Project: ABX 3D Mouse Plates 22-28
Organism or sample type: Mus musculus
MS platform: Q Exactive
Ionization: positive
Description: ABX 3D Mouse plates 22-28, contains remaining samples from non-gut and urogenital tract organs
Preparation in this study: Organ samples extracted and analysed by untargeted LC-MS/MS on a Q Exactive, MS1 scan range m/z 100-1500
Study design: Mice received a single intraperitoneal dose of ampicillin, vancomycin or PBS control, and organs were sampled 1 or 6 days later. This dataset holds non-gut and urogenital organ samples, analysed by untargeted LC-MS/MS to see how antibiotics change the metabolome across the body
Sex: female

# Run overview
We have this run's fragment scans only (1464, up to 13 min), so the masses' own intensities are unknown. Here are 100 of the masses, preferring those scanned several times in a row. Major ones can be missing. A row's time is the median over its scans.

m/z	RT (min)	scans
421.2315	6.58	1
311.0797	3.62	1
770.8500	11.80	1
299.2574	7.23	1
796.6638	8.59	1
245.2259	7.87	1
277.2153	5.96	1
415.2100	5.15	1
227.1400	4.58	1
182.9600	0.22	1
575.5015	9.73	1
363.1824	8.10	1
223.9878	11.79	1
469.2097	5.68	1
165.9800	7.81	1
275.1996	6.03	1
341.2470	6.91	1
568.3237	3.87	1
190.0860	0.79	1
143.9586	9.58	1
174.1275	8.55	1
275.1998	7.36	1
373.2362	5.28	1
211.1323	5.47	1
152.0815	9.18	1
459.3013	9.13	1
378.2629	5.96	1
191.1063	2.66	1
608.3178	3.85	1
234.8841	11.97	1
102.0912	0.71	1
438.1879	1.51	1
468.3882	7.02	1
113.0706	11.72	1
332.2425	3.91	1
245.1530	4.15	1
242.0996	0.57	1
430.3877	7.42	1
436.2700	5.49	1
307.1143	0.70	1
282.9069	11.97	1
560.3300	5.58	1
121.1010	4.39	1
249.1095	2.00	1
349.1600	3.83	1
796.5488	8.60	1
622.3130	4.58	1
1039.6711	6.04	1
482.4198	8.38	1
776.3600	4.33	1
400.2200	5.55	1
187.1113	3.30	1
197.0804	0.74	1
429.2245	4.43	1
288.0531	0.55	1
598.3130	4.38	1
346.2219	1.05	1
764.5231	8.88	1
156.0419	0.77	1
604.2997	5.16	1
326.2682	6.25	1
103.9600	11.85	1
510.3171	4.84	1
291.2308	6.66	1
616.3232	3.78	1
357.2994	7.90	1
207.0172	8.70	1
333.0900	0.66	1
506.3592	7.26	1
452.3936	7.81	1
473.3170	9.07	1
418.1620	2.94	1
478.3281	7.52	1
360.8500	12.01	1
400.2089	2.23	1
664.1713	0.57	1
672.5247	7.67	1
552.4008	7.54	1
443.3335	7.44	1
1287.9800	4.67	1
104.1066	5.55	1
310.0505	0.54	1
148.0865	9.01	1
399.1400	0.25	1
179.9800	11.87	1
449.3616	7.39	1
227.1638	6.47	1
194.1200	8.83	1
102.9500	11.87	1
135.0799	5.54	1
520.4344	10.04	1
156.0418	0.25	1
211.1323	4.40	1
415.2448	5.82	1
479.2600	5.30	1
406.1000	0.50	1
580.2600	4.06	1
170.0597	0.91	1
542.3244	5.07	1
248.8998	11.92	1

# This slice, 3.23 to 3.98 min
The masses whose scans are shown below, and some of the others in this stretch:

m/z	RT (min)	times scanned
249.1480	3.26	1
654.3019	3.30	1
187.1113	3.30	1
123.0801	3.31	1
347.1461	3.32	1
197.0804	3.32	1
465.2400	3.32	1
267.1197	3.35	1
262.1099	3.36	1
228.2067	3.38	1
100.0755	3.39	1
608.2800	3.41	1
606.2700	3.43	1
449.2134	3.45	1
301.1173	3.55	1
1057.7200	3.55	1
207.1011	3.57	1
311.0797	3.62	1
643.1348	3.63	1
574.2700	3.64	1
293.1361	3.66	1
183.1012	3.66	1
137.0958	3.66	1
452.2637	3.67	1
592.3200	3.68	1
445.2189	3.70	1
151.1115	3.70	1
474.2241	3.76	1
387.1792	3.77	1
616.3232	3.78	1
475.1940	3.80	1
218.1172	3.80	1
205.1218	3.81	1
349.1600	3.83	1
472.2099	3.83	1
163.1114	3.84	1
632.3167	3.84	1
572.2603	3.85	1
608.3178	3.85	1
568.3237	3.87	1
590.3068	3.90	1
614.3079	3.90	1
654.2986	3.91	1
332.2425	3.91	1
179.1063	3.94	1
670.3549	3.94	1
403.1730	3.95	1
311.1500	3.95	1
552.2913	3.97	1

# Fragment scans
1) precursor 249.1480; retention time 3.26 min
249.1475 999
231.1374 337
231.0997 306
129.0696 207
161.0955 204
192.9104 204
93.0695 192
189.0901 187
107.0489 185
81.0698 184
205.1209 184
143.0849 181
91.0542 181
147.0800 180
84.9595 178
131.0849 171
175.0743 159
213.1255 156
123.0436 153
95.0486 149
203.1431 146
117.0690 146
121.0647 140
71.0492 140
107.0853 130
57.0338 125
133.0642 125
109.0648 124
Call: Composition C15H21O3+; not identified further. (p = 1.00).
Possible structures for C15H20O3 [M+H]+ (probability): parthenolide, C=C1C(=O)OC2C1CCC(C)=CCCC1(C)OC21 0.20 | not listed 0.80
Annotated peaks: 57.0338 = C3H5O+ | 71.0492 = C4H7O+ | 81.0698 = C6H9+ | 91.0542 = C7H7+ | 93.0695 = C7H9+ | 95.0486 = C6H7O+ | 107.0489 = C7H7O+ | 107.0853 = C8H11+ | 109.0648 = C7H9O+ | 117.0690 = C9H9+ | 121.0647 = C8H9O+ | 123.0436 = C7H7O2+ | 129.0696 = C10H9+ | 131.0849 = C10H11+ | 133.0642 = C9H9O+ | 143.0849 = C11H11+ | 147.0800 = C10H11O+ | 161.0955 = C11H13O+ | 175.0743 = C11H11O2+ | 189.0901 = C12H13O2+ | 203.1431 = C14H19O+ | 231.1374 = C15H19O2+ | 249.1475 = C15H21O3+ (precursor)

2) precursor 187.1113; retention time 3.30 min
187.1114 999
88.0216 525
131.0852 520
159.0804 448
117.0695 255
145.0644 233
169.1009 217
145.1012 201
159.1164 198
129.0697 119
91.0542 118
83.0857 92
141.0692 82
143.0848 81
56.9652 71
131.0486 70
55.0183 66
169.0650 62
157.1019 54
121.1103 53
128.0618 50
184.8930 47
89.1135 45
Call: Composition C13H15O+; not identified further. (p = 0.99).
Annotated peaks: 55.0183 = C3H3O+ | 83.0857 = C6H11+ | 91.0542 = C7H7+ | 117.0695 = C9H9+ | 129.0697 = C10H9+ | 131.0486 = C9H7O+ | 131.0852 = C10H11+ | 141.0692 = C11H9+ | 143.0848 = C11H11+ | 145.0644 = C10H9O+ | 145.1012 = C11H13+ | 157.1019 = C12H13+ | 159.0804 = C11H11O+ | 159.1164 = C12H15+ | 169.1009 = C13H13+ | 187.1114 = C13H15O+ (precursor)

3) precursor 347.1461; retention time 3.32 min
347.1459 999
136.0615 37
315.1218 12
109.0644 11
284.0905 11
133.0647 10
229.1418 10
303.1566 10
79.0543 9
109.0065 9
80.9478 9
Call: Ion formula probably C17H24NaO6+. Another ion of the same compound would help confirm this.

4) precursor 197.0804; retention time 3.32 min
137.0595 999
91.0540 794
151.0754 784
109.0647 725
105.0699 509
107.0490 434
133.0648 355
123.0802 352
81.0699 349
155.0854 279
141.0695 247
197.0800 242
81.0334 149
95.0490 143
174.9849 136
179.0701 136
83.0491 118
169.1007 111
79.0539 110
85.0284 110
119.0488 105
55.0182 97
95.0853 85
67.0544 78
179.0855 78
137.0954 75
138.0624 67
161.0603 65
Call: Ion C10H13O4+, likely [M+H]+ of C10H12O4; structure open. (p = 0.87).
Annotated peaks: 55.0182 = C3H3O+ | 67.0544 = C5H7+ | 79.0539 = C6H7+ | 81.0334 = C5H5O+ | 81.0699 = C6H9+ | 83.0491 = C5H7O+ | 85.0284 = C4H5O2+ | 91.0540 = C7H7+ | 95.0490 = C6H7O+ | 95.0853 = C7H11+ | 105.0699 = C8H9+ | 107.0490 = C7H7O+ | 109.0647 = C7H9O+ | 119.0488 = C8H7O+ | 123.0802 = C8H11O+ | 133.0648 = C9H9O+ | 137.0595 = C8H9O2+ | 151.0754 = C9H11O2+ | 161.0603 = C10H9O2+ | 179.0701 = C10H11O3+ | 197.0800 = C10H13O4+ (precursor)

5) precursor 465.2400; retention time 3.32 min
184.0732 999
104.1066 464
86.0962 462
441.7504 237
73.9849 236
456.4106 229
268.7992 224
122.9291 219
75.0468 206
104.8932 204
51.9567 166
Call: Small ions: 104.1066 C5H14NO+, 86.0962 C5H12N+. Possible markers: 104.1066 (choline). Formula candidates: C24H37N2O5S+, score 0.09.

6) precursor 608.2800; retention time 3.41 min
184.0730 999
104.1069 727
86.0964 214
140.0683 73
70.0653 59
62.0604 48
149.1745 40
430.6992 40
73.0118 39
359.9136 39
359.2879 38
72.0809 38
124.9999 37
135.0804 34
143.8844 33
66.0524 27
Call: Small ions: 104.1069 C5H14NO+, 86.0964 C5H12N+, 70.0653 C4H8N+. Possible markers: 104.1069 (choline).

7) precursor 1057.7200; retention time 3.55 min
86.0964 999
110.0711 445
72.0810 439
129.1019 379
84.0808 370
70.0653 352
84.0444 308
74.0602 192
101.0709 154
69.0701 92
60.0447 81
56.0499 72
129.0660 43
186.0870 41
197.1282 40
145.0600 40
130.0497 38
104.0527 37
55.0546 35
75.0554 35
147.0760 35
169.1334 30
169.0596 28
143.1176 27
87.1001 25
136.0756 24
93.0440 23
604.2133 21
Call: Small ions: 129.1019 C6H13N2O+, 110.0711 C5H8N3+, 101.0709 C4H9N2O+, 86.0964 C5H12N+, 84.0808 C5H10N+, 84.0444 C4H6NO+, 74.0602 C3H8NO+, 72.0810 C4H10N+, 70.0653 C4H8N+, 69.0701 C5H9+, 60.0447 C2H6NO+, 56.0499 C3H6N+. Possible markers: 110.0711 (histidine immonium), 86.0964 (leucine or isoleucine immonium), 84.0808 (lysine or pipecolate immonium).

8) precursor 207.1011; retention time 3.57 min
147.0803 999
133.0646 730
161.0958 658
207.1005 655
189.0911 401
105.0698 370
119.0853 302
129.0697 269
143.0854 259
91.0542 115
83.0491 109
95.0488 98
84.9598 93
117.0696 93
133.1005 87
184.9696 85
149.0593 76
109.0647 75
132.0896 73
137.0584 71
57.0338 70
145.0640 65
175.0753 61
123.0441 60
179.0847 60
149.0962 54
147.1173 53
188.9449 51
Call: Composition C12H15O3+; not identified further. (p = 1.00).
Annotated peaks: 57.0338 = C3H5O+ | 83.0491 = C5H7O+ | 91.0542 = C7H7+ | 95.0488 = C6H7O+ | 105.0698 = C8H9+ | 109.0647 = C7H9O+ | 117.0696 = C9H9+ | 119.0853 = C9H11+ | 123.0441 = C7H7O2+ | 129.0697 = C10H9+ | 133.0646 = C9H9O+ | 133.1005 = C10H13+ | 143.0854 = C11H11+ | 145.0640 = C10H9O+ | 147.0803 = C10H11O+ | 149.0593 = C9H9O2+ | 149.0962 = C10H13O+ | 161.0958 = C11H13O+ | 175.0753 = C11H11O2+ | 189.0911 = C12H13O2+ | 207.1005 = C12H15O3+ (precursor)

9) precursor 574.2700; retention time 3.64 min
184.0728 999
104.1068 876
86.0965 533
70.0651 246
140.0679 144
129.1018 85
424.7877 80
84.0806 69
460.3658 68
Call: Small ions: 104.1068 C5H14NO+, 86.0965 C5H12N+, 84.0806 C5H10N+, 70.0651 C4H8N+. Possible markers: 104.1068 (choline), 70.0651 (proline immonium).

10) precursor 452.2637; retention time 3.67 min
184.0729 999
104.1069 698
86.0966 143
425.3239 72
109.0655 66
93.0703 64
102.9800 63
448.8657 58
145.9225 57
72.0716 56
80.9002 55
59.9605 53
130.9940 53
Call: Small ions: 104.1069 C5H14NO+, 93.0703 C7H9+, 86.0966 C5H12N+. Possible markers: 104.1069 (choline). Formula candidates: C24H38NO7+, score 0.41.

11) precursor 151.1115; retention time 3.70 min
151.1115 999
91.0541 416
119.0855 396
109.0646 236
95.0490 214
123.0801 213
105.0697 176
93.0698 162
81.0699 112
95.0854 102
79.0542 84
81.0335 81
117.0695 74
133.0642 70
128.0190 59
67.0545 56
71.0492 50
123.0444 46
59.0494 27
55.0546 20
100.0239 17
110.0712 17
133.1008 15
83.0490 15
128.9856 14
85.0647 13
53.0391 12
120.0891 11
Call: Composition C10H15O+; not identified further. (p = 1.00).
Annotated peaks: 55.0546 = C4H7+ | 59.0494 = C3H7O+ | 67.0545 = C5H7+ | 71.0492 = C4H7O+ | 79.0542 = C6H7+ | 81.0335 = C5H5O+ | 81.0699 = C6H9+ | 91.0541 = C7H7+ | 93.0698 = C7H9+ | 95.0490 = C6H7O+ | 95.0854 = C7H11+ | 105.0697 = C8H9+ | 109.0646 = C7H9O+ | 117.0695 = C9H9+ | 119.0855 = C9H11+ | 123.0801 = C8H11O+ | 151.1115 = C10H15O+ (precursor)

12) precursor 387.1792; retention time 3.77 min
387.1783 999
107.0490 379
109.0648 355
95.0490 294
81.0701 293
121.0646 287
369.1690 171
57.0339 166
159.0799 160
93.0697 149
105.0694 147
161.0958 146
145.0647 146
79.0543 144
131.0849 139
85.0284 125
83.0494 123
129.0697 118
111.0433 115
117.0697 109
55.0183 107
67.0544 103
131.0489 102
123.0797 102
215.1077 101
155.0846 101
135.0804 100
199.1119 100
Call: Composition C22H27O6+; not identified further. (p = 0.99).
Annotated peaks: 55.0183 = C3H3O+ | 57.0339 = C3H5O+ | 67.0544 = C5H7+ | 79.0543 = C6H7+ | 81.0701 = C6H9+ | 83.0494 = C5H7O+ | 85.0284 = C4H5O2+ | 93.0697 = C7H9+ | 95.0490 = C6H7O+ | 105.0694 = C8H9+ | 107.0490 = C7H7O+ | 109.0648 = C7H9O+ | 111.0433 = C6H7O2+ | 117.0697 = C9H9+ | 121.0646 = C8H9O+ | 123.0797 = C8H11O+ | 129.0697 = C10H9+ | 131.0489 = C9H7O+ | 131.0849 = C10H11+ | 135.0804 = C9H11O+ | 145.0647 = C10H9O+ | 155.0846 = C12H11+ | 159.0799 = C11H11O+ | 161.0958 = C11H13O+ | 199.1119 = C14H15O+ | 369.1690 = C22H25O5+ | 387.1783 = C22H27O6+ (precursor)

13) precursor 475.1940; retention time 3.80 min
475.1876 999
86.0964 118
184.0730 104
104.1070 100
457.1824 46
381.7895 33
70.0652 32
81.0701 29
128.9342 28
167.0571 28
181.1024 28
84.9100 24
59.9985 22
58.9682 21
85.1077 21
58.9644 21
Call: Small ions: 104.1070 C5H14NO+, 86.0964 C5H12N+, 81.0701 C6H9+, 70.0652 C4H8N+. Possible markers: 104.1070 (choline), 70.0652 (proline immonium).

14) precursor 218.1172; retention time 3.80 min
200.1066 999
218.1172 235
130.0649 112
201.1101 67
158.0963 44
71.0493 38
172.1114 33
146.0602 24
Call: Ion C13H16NO2+, likely [M+H]+ of C13H15NO2; structure open. (p = 0.98).
Possible structures for C13H15NO2 [M+H]+ (probability): 4-(1H-indol-3-yl)-3-methylbutanoic acid, CC(CC(=O)O)Cc1c[nH]c2ccccc12 0.15 | 1-hydroxy-1-(1H-indol-3-yl)-3-methylbutan-2-one, CC(C)C(=O)C(O)c1c[nH]c2ccccc12 0.11 | not listed 0.74
Annotated peaks: 130.0649 = C9H8N+ | 158.0963 = C11H12N+ | 200.1066 = C13H14NO+ | 218.1172 = C13H16NO2+ (precursor)

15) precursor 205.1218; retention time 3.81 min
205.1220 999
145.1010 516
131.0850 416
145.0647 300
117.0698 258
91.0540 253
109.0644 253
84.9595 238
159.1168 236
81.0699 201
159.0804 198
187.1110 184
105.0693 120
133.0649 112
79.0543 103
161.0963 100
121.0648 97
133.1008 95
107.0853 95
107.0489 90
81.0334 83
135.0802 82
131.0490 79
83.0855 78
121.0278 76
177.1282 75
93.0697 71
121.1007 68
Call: Composition C13H17O2+; not identified further. (p = 1.00).
Annotated peaks: 79.0543 = C6H7+ | 81.0334 = C5H5O+ | 81.0699 = C6H9+ | 83.0855 = C6H11+ | 91.0540 = C7H7+ | 93.0697 = C7H9+ | 105.0693 = C8H9+ | 107.0489 = C7H7O+ | 107.0853 = C8H11+ | 109.0644 = C7H9O+ | 117.0698 = C9H9+ | 121.0278 = C7H5O2+ | 121.0648 = C8H9O+ | 121.1007 = C9H13+ | 131.0490 = C9H7O+ | 131.0850 = C10H11+ | 133.0649 = C9H9O+ | 133.1008 = C10H13+ | 135.0802 = C9H11O+ | 145.0647 = C10H9O+ | 145.1010 = C11H13+ | 159.0804 = C11H11O+ | 159.1168 = C12H15+ | 161.0963 = C11H13O+ | 187.1110 = C13H15O+ | 205.1220 = C13H17O2+ (precursor)

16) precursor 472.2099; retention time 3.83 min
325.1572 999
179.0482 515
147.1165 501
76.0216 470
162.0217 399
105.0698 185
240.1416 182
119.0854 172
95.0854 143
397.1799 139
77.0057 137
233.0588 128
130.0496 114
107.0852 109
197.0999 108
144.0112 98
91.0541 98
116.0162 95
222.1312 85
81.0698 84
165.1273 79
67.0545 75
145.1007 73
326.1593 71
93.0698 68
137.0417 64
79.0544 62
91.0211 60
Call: Ion C21H34N3O7S+, likely [M+H]+ of C21H33N3O7S; structure open. (p = 0.92).
Annotated peaks: 67.0545 = C5H7+ | 76.0216 = C2H6NS+ | 77.0057 = C2H5OS+ | 79.0544 = C6H7+ | 81.0698 = C6H9+ | 91.0211 = C3H7OS+ | 91.0541 = C7H7+ | 93.0698 = C7H9+ | 95.0854 = C7H11+ | 105.0698 = C8H9+ | 107.0852 = C8H11+ | 116.0162 = C4H6NOS+ | 119.0854 = C9H11+ | 130.0496 = C5H8NO3+ | 137.0417 = C8H9S+ | 144.0112 = C5H6NO2S+ | 145.1007 = C11H13+ | 147.1165 = C11H15+ | 162.0217 = C5H8NO3S+ | 165.1273 = C11H17O+ | 197.0999 = C11H17OS+ | 222.1312 = C13H20NS+ | 240.1416 = C13H22NOS+ | 325.1572 = C16H25N2O3S+ | 397.1799 = C19H29N2O5S+

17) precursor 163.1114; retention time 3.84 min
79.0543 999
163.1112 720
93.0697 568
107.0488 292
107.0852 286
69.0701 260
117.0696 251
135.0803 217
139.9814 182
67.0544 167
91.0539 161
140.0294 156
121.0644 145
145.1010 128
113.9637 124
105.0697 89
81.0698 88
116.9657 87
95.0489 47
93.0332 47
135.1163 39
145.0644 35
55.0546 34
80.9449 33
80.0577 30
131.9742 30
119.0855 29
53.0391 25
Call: Composition C11H15O+; not identified further. (p = 0.99).
Annotated peaks: 67.0544 = C5H7+ | 69.0701 = C5H9+ | 79.0543 = C6H7+ | 81.0698 = C6H9+ | 91.0539 = C7H7+ | 93.0332 = C6H5O+ | 93.0697 = C7H9+ | 95.0489 = C6H7O+ | 105.0697 = C8H9+ | 107.0488 = C7H7O+ | 107.0852 = C8H11+ | 117.0696 = C9H9+ | 121.0644 = C8H9O+ | 135.0803 = C9H11O+ | 145.1010 = C11H13+ | 163.1112 = C11H15O+ (precursor)

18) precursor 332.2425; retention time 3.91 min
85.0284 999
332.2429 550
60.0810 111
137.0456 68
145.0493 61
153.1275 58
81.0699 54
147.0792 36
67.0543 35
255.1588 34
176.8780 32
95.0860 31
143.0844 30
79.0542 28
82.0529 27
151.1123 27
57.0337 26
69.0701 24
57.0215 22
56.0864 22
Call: CAR 10:0;O, C17H33NO5, [M+H]+; acylcarnitine by its class-specific fragments.
Annotated peaks: 60.0810 = C3H10N+ | 81.0699 = C6H9+ | 85.0284 = C4H5O2+ | 145.0493 = C6H9O4+ | 153.1275 = C10H17O+ | 332.2429 = C17H34NO5+ (precursor)

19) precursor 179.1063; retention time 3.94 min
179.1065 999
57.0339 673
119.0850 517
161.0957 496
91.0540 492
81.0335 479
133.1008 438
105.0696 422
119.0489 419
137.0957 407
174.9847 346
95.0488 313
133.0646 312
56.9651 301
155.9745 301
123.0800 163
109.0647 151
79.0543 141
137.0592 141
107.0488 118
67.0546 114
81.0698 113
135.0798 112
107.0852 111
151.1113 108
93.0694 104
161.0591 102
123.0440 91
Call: Ion C11H15O2+, likely [M+H]+ of C11H14O2; structure open. (p = 0.84).
Possible structures for C11H14O2 [M+H]+ (probability): 1-phenylethyl propionate, CCC(=O)OC(C)c1ccccc1 0.28 | 12-oxatricyclo[7.2.1.01,6]dodec-10-en-7-one, O=C1CC2C=CC3(CCCCC13)O2 0.16 | CCC(=O)C=CC=CC=CC(C)=O (in silico) 0.03 | not listed 0.53
Annotated peaks: 57.0339 = C3H5O+ | 67.0546 = C5H7+ | 79.0543 = C6H7+ | 81.0335 = C5H5O+ | 81.0698 = C6H9+ | 91.0540 = C7H7+ | 93.0694 = C7H9+ | 95.0488 = C6H7O+ | 105.0696 = C8H9+ | 107.0488 = C7H7O+ | 107.0852 = C8H11+ | 109.0647 = C7H9O+ | 119.0489 = C8H7O+ | 119.0850 = C9H11+ | 123.0440 = C7H7O2+ | 123.0800 = C8H11O+ | 133.0646 = C9H9O+ | 133.1008 = C10H13+ | 135.0798 = C9H11O+ | 137.0592 = C8H9O2+ | 137.0957 = C9H13O+ | 151.1113 = C10H15O+ | 161.0957 = C11H13O+ | 179.1065 = C11H15O2+ (precursor)

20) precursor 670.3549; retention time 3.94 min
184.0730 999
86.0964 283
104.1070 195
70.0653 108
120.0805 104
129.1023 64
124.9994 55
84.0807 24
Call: Small ions: 129.1023 C6H13N2O+, 120.0805 C8H10N+, 104.1070 C5H14NO+, 86.0964 C5H12N+, 70.0653 C4H8N+. Possible markers: 104.1070 (choline).

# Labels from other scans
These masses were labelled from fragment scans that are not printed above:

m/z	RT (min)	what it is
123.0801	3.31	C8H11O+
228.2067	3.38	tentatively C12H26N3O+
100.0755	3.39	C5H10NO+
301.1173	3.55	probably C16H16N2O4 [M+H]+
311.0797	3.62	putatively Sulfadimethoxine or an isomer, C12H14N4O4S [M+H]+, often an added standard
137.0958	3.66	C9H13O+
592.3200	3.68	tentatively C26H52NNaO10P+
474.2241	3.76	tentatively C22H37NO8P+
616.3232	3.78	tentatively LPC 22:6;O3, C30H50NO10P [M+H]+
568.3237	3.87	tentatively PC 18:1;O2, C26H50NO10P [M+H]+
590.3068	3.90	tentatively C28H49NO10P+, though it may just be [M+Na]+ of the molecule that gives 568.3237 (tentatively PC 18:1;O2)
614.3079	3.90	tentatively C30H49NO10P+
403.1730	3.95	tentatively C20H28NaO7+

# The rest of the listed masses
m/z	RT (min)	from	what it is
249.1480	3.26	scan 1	C15H21O3+
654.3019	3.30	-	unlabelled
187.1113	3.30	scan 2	C13H15O+
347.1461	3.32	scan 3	tentatively C17H24NaO6+
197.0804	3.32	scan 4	probably C10H12O4 [M+H]+
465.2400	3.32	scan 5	unlabelled
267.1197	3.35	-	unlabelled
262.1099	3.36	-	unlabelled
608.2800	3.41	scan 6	unlabelled
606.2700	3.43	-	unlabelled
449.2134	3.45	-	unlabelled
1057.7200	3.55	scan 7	unlabelled
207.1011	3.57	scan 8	C12H15O3+
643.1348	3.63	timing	probably [2M+Na]+ of the molecule that gives 311.0797 (putatively Sulfadimethoxine or an isomer), often an added standard
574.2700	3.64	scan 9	unlabelled
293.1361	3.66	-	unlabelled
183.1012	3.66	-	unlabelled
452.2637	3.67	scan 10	unlabelled
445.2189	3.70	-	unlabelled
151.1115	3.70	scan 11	C10H15O+
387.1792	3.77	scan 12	C22H27O6+
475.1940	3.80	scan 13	unlabelled
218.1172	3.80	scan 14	probably C13H15NO2 [M+H]+
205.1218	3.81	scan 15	C13H17O2+
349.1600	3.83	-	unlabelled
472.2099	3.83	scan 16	probably C21H33N3O7S [M+H]+
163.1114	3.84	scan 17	C11H15O+
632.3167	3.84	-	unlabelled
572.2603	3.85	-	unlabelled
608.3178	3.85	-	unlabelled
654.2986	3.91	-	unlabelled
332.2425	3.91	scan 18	CAR 10:0;O, C17H33NO5 [M+H]+
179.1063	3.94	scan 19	probably C11H14O2 [M+H]+
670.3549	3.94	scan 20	unlabelled
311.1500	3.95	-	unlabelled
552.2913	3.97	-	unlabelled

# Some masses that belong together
- At 3.62 min, 2 masses probably come from one molecule, putatively Sulfadimethoxine or an isomer (C12H14N4O4S), often an added standard: 311.0797 [M+H]+ and 643.1348 [2M+Na]+.